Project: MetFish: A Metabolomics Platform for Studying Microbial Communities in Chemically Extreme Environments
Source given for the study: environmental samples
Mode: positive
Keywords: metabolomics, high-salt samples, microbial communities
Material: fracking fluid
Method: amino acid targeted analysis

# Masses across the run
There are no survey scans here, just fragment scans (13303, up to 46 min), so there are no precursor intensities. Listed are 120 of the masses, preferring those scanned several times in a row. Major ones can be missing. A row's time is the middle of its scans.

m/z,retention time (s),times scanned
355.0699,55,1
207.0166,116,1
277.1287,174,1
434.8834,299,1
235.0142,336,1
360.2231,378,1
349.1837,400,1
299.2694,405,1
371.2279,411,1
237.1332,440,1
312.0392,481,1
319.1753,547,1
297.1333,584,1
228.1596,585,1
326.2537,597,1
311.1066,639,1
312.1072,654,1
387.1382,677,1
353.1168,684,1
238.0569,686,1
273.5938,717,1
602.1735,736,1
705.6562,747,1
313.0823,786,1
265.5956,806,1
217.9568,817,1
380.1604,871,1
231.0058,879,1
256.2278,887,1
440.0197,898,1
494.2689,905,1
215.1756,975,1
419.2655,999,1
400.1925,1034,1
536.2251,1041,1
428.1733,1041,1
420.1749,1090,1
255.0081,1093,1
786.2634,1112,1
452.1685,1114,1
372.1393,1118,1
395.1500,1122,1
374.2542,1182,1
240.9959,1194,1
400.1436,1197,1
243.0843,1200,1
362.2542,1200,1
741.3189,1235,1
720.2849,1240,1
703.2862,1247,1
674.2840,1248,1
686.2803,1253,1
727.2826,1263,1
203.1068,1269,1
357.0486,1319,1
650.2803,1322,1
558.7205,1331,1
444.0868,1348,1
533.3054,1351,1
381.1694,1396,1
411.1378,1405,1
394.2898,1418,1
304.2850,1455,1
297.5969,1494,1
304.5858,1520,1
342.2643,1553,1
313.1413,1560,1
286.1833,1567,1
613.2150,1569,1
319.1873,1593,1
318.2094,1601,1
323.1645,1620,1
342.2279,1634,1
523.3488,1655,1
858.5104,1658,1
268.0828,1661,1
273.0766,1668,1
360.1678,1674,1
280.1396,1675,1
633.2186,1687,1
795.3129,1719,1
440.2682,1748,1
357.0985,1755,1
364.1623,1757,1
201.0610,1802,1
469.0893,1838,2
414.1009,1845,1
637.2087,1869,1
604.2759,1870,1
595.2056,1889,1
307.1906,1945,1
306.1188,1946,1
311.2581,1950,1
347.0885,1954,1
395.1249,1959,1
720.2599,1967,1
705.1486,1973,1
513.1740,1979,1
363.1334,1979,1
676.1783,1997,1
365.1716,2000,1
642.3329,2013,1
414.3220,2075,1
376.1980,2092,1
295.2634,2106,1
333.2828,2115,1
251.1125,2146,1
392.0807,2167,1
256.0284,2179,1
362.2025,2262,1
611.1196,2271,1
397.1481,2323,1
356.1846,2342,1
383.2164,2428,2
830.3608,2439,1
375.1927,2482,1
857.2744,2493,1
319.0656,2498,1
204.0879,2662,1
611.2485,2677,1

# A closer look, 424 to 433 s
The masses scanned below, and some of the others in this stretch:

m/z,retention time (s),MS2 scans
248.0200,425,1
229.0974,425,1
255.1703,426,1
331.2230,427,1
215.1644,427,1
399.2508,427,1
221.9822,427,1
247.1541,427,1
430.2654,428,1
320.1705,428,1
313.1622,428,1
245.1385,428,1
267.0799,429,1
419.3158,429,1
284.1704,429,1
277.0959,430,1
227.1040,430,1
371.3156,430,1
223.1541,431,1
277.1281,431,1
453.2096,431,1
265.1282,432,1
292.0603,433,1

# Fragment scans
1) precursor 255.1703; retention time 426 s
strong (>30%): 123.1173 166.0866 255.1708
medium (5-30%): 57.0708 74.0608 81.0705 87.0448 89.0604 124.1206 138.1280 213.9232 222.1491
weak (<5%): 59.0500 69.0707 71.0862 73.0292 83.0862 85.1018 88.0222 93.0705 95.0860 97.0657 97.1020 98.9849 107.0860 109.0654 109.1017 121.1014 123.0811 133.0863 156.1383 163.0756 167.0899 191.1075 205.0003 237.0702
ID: C13H23N2O3+; most likely C13H22N2O3 as [M+H]+. No structure assigned. Estimated probability 0.92.
Fragment ions: 255.1708: precursor; 166.0866: C9H12NO2+ loss of C4H11NO; 163.0756: C10H11O2+; 138.1280: C9H16N+; 123.1173: C9H15+; 123.0811: C8H11O+; 121.1014: C9H13+; 109.1017: C8H13+; 109.0654: C7H9O+; 107.0860: C8H11+; 97.1020: C7H13+; 97.0657: C6H9O+; 95.0860: C7H11+; 93.0705: C7H9+; 87.0448: C4H7O2+; 85.1018: C6H13+; 83.0862: C6H11+; 81.0705: C6H9+; 74.0608: C3H8NO+; 73.0292: C3H5O2+; 71.0862: C5H11+; 69.0707: C5H9+; 59.0500: C3H7O+; 57.0708: C4H9+
Ranked candidates for C13H22N2O3 [M+H]+: CC1(C)CC(N2C(=O)CCC2=O)CC(C)(C)N1O 50%; CC1(C)CC(NC(=O)C=CC=O)CC(C)(C)N1O 4%; other 46%

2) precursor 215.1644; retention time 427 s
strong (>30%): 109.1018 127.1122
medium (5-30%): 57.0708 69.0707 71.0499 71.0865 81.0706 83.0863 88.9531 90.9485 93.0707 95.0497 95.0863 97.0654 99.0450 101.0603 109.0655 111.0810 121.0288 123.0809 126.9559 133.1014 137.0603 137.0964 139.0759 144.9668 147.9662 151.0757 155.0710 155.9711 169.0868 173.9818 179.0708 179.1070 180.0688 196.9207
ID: C12H23O3+; most likely C12H22O3 as [M+H]+. No structure assigned. Estimated probability 0.96.
Fragment ions: 137.0964: C9H13O+; 133.1014: C10H13+; 127.1122: C8H15O+ loss of C4H8O2; 111.0810: C7H11O+; 109.1018: C8H13+; 109.0655: C7H9O+; 101.0603: C5H9O2+; 99.0450: C5H7O2+; 97.0654: C6H9O+; 95.0863: C7H11+; 95.0497: C6H7O+; 93.0707: C7H9+; 83.0863: C6H11+; 81.0706: C6H9+; 71.0865: C5H11+; 71.0499: C4H7O+; 69.0707: C5H9+; 57.0708: C4H9+

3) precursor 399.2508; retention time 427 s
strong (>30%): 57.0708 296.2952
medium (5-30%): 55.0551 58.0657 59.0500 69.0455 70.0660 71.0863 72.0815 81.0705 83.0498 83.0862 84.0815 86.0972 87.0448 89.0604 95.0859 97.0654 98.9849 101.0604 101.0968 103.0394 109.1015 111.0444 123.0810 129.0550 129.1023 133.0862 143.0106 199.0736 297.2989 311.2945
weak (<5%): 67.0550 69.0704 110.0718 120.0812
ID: Fragments with one fitting formula: 129.0550 C6H9O3+, 123.0810 C8H11O+, 111.0444 C6H7O2+, 109.1015 C8H13+, 103.0394 C4H7O3+, 101.0968 C6H13O+, 101.0604 C5H9O2+, 97.0654 C6H9O+, 95.0859 C7H11+, 89.0604 C4H9O2+, 87.0448 C4H7O2+, 86.0972 C5H12N+, 84.0815 C5H10N+, 83.0862 C6H11+, 83.0498 C5H7O+, 81.0705 C6H9+, 72.0815 C4H10N+, 71.0863 C5H11+, 70.0660 C4H8N+, 69.0455 C3H5N2+, 59.0500 C3H7O+, 58.0657 C3H8N+, 57.0708 C4H9+, 55.0551 C4H7+. Often a marker: 89.0604 (polyethylene glycol unit), 86.0972 (leucine or isoleucine immonium), 70.0660 (proline immonium); isomers are possible. No confident formula. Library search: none.

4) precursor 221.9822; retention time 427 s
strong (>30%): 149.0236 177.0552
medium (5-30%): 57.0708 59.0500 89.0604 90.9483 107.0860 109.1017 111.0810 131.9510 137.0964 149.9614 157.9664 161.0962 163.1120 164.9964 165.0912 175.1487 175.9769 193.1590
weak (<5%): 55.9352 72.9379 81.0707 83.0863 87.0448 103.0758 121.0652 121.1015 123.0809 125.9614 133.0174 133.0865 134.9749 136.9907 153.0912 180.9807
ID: Mass differences fit CH2O2 to 175.9769, CH2O2 + H2O to 157.9664. No confident formula. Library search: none.

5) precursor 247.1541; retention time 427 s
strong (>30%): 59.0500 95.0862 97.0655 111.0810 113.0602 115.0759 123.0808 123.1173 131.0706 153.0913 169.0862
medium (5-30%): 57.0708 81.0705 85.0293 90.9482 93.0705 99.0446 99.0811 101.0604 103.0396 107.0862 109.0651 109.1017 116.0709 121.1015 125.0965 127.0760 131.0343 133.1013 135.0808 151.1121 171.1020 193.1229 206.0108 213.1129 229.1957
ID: C12H23O5+; most likely C12H22O5 as [M+H]+. No structure assigned. Estimated probability 0.83.
Fragment ions: 213.1129: C11H17O4+; 193.1229: C12H17O2+ loss of 3 H2O; 169.0862: C9H13O3+; 153.0913: C9H13O2+; 151.1121: C10H15O+; 135.0808: C9H11O+; 133.1013: C10H13+; 131.0706: C6H11O3+; 131.0343: C5H7O4+; 127.0760: C7H11O2+; 125.0965: C8H13O+; 123.1173: C9H15+; 123.0808: C8H11O+; 121.1015: C9H13+; 115.0759: C6H11O2+; 113.0602: C6H9O2+; 111.0810: C7H11O+; 109.1017: C8H13+; 109.0651: C7H9O+; 107.0862: C8H11+; 103.0396: C4H7O3+; 101.0604: C5H9O2+; 99.0811: C6H11O+; 99.0446: C5H7O2+; 97.0655: C6H9O+; 95.0862: C7H11+; 93.0705: C7H9+; 85.0293: C4H5O2+; 81.0705: C6H9+; 59.0500: C3H7O+; 57.0708: C4H9+

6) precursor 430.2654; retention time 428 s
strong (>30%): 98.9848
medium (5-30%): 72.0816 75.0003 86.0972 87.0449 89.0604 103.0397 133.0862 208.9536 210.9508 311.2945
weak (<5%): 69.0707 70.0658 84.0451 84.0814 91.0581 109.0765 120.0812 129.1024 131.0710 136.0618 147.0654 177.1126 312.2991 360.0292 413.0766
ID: Fragments with one fitting formula: 103.0397 C4H7O3+, 89.0604 C4H9O2+, 87.0449 C4H7O2+, 86.0972 C5H12N+, 72.0816 C4H10N+. Often a marker: 89.0604 (polyethylene glycol unit); isomers are possible. No confident formula. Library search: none.

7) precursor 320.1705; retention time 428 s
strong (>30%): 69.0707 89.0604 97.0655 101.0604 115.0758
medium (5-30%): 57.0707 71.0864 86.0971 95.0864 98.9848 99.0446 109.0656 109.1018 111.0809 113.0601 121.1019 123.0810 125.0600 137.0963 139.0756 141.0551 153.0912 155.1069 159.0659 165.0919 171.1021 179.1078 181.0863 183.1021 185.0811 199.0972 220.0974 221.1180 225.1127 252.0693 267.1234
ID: Ion formula probably C14H26NO7+. Estimated probability 0.78.
Fragment ions: 267.1234: C14H19O5+ loss of 2 H2O + NH3; 225.1127: C12H17O4+; 221.1180: C13H17O3+; 220.0974: C12H14NO3+; 199.0972: C10H15O4+; 185.0811: C9H13O4+; 183.1021: C10H15O3+; 179.1078: C11H15O2+; 165.0919: C10H13O2+; 159.0659: C7H11O4+; 155.1069: C9H15O2+; 153.0912: C9H13O2+; 141.0551: C7H9O3+; 139.0756: C8H11O2+; 137.0963: C9H13O+; 125.0600: C7H9O2+; 123.0810: C8H11O+; 121.1019: C9H13+; 115.0758: C6H11O2+; 113.0601: C6H9O2+; 111.0809: C7H11O+; 109.1018: C8H13+; 109.0656: C7H9O+; 101.0604: C5H9O2+; 99.0446: C5H7O2+; 97.0655: C6H9O+; 95.0864: C7H11+; 89.0604: C4H9O2+; 86.0971: C5H12N+; 71.0864: C5H11+; 69.0707: C5H9+; 57.0707: C4H9+

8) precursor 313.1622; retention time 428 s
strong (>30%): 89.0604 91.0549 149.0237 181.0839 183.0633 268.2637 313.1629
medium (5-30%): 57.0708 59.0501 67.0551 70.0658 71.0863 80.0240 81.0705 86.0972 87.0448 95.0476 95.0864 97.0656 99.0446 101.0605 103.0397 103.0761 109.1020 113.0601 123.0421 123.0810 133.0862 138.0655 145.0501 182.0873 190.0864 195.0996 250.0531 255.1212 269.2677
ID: Ion formula probably C14H26NaO6+. Another ion of the same compound would help confirm this. Estimated probability 0.71.
Fragment ions: 313.1629: precursor; 255.1212: C11H20NaO5+ loss of C3H6O; 195.0996: C9H16NaO3+; 183.0633: C7H12NaO4+; 181.0839: C8H14NaO3+; 145.0501: C6H9O4+; 133.0862: C6H13O3+; 123.0810: C8H11O+; 123.0421: C5H8NaO2+; 113.0601: C6H9O2+; 109.1020: C8H13+; 103.0761: C5H11O2+; 103.0397: C4H7O3+; 101.0605: C5H9O2+; 99.0446: C5H7O2+; 97.0656: C6H9O+; 95.0864: C7H11+; 95.0476: C4H8NaO+; 91.0549: C7H7+; 89.0604: C4H9O2+; 87.0448: C4H7O2+; 81.0705: C6H9+; 71.0863: C5H11+; 67.0551: C5H7+; 59.0501: C3H7O+; 57.0708: C4H9+

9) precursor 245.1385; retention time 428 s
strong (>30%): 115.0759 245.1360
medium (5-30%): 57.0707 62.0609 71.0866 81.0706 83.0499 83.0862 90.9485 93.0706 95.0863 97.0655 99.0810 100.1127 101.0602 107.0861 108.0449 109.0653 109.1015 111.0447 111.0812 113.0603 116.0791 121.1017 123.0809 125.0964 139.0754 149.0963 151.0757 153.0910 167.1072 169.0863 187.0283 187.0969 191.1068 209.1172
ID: Fragments with one fitting formula: 123.0809 C8H11O+, 121.1017 C9H13+, 115.0759 C6H11O2+, 113.0603 C6H9O2+, 111.0812 C7H11O+, 111.0447 C6H7O2+, 109.1015 C8H13+, 109.0653 C7H9O+, 108.0449 C6H6NO+, 107.0861 C8H11+, 101.0602 C5H9O2+, 100.1127 C6H14N+, 99.0810 C6H11O+, 97.0655 C6H9O+, 95.0863 C7H11+, 93.0706 C7H9+, 83.0862 C6H11+, 83.0499 C5H7O+, 81.0706 C6H9+, 71.0866 C5H11+, 62.0609 C2H8NO+, 57.0707 C4H9+. No confident formula. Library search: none.

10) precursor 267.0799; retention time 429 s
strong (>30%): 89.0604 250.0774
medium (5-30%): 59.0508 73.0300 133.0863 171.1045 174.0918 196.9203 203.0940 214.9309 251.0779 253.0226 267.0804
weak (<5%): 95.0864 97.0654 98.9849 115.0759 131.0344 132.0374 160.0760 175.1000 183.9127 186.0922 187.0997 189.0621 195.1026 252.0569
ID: C12H15N2O3S+; most likely C12H14N2O3S as [M+H]+. No structure assigned. Estimated probability 0.84.
Fragment ions: 267.0804: precursor; 250.0774: C12H14N2O2S+•

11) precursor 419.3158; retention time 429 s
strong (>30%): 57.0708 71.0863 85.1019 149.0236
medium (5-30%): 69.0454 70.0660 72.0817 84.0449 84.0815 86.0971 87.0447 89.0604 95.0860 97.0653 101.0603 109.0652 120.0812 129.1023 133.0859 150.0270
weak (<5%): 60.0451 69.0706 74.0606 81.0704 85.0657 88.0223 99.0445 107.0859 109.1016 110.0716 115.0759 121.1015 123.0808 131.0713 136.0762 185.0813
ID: Fragments with one fitting formula: 120.0812 C8H10N+, 109.0652 C7H9O+, 101.0603 C5H9O2+, 97.0653 C6H9O+, 95.0860 C7H11+, 89.0604 C4H9O2+, 87.0447 C4H7O2+, 86.0971 C5H12N+, 85.1019 C6H13+, 84.0815 C5H10N+, 84.0449 C4H6NO+, 72.0817 C4H10N+, 71.0863 C5H11+, 70.0660 C4H8N+, 69.0454 C3H5N2+, 57.0708 C4H9+. Often a marker: 86.0971 (leucine or isoleucine immonium); isomers are possible. No confident formula. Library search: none.

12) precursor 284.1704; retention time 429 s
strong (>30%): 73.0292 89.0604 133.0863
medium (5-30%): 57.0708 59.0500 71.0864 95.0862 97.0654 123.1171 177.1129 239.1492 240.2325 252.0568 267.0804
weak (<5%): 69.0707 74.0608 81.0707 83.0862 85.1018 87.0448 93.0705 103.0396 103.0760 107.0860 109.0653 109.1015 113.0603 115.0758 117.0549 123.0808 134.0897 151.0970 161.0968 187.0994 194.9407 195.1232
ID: C11H26NO7+; most likely C11H22O7 as [M+NH4]+. No structure assigned. Estimated probability 0.89. Class: Carboxylic acids and derivatives.
Fragment ions: 239.1492: C10H23O6+ loss of CH3NO; 177.1129: C8H17O4+; 151.0970: C6H15O4+; 133.0863: C6H13O3+; 123.1171: C9H15+; 115.0758: C6H11O2+; 113.0603: C6H9O2+; 103.0760: C5H11O2+; 97.0654: C6H9O+; 95.0862: C7H11+; 89.0604: C4H9O2+; 87.0448: C4H7O2+; 81.0707: C6H9+; 73.0292: C3H5O2+; 71.0864: C5H11+; 69.0707: C5H9+; 59.0500: C3H7O+; 57.0708: C4H9+
Ranked candidates for C11H22O7 [M+NH4]+: O=COCCOCCOCCOCCOCCO (in silico) 21%; other 79%

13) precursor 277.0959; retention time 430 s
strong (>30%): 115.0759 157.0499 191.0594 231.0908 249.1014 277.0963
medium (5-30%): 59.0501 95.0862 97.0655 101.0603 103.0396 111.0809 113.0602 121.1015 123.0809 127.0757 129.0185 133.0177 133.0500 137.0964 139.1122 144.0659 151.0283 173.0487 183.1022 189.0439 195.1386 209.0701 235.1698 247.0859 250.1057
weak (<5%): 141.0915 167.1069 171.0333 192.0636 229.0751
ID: Mass differences fit CO to 249.1014, CH2O2 to 231.0908. Fragments with one fitting formula: 144.0659 C6H10NO3+, 127.0757 C7H11O2+, 123.0809 C8H11O+, 121.1015 C9H13+, 115.0759 C6H11O2+, 113.0602 C6H9O2+, 111.0809 C7H11O+, 103.0396 C4H7O3+, 101.0603 C5H9O2+, 97.0655 C6H9O+, 95.0862 C7H11+, 59.0501 C3H7O+. Candidate ion formulas, none certain: C11H18ClN2O4+ 0.13. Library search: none.

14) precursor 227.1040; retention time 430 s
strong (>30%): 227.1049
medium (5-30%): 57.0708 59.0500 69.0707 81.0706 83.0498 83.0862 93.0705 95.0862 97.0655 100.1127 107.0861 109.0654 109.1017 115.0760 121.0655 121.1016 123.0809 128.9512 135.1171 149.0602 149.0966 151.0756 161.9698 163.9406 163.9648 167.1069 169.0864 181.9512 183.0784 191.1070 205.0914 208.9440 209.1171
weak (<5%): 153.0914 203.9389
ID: Fragments with one fitting formula: 135.1171 C10H15+, 123.0809 C8H11O+, 121.1016 C9H13+, 121.0655 C8H9O+, 115.0760 C6H11O2+, 109.1017 C8H13+, 109.0654 C7H9O+, 107.0861 C8H11+, 100.1127 C6H14N+, 97.0655 C6H9O+, 95.0862 C7H11+, 93.0705 C7H9+, 83.0862 C6H11+, 83.0498 C5H7O+, 81.0706 C6H9+, 69.0707 C5H9+, 59.0500 C3H7O+, 57.0708 C4H9+. No confident formula. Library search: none.

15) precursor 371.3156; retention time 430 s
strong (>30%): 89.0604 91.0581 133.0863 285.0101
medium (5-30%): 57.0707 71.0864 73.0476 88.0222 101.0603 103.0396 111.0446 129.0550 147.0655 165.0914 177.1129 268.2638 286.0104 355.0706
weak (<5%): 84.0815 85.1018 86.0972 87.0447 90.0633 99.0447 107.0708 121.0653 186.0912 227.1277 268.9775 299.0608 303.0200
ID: Ion formula probably C22H43O4+. The call may need more than this one scan. Estimated probability 0.70.
Fragment ions: 165.0914: C10H13O2+; 147.0655: C6H11O4+; 129.0550: C6H9O3+; 121.0653: C8H9O+; 111.0446: C6H7O2+; 103.0396: C4H7O3+; 101.0603: C5H9O2+; 99.0447: C5H7O2+; 87.0447: C4H7O2+; 71.0864: C5H11+; 57.0707: C4H9+

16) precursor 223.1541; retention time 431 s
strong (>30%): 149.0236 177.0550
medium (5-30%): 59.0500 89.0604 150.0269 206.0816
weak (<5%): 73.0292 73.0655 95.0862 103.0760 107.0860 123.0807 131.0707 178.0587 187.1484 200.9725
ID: C10H23O5+; most likely C10H22O5 as [M+H]+. No structure assigned. Much of the strong signal is not assigned to this ion.

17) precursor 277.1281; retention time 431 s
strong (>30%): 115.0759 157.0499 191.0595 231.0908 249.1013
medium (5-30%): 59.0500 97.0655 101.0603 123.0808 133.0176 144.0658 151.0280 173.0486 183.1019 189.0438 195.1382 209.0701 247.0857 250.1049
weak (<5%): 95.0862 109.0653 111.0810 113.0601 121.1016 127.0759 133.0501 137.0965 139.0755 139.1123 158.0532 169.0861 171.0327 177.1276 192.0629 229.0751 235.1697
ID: Ion formula probably C12H21O7+. Much of the strong signal is not assigned to this ion.

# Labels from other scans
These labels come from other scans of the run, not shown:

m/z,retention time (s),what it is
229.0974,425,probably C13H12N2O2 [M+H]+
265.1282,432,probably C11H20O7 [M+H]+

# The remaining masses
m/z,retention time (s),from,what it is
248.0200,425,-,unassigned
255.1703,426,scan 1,probably C13H22N2O3 [M+H]+
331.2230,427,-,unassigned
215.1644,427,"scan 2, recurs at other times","probably C12H22O3 [M+H]+ (perhaps background, or a peak's tail)"
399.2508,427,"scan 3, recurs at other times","unassigned (perhaps background, or a peak's tail)"
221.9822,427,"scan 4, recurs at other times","unassigned (perhaps background, or a peak's tail)"
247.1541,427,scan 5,probably C12H22O5 [M+H]+
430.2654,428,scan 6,unassigned
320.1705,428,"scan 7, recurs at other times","tentatively C14H26NO7+ (perhaps background, or a peak's tail)"
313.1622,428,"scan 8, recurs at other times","tentatively C14H26NaO6+ (perhaps background, or a peak's tail)"
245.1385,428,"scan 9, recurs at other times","unassigned (perhaps background, or a peak's tail)"
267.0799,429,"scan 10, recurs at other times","probably C12H14N2O3S [M+H]+ (perhaps background, or a peak's tail)"
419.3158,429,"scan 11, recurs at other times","unassigned (perhaps background, or a peak's tail)"
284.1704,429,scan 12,probably C11H22O7 [M+NH4]+
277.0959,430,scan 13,unassigned
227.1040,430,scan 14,unassigned
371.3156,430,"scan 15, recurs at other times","tentatively C22H43O4+ (perhaps background, or a peak's tail)"
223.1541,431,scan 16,probably C10H22O5 [M+H]+ (the spectrum may be mixed)
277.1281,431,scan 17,tentatively C12H21O7+ (the spectrum may be mixed)
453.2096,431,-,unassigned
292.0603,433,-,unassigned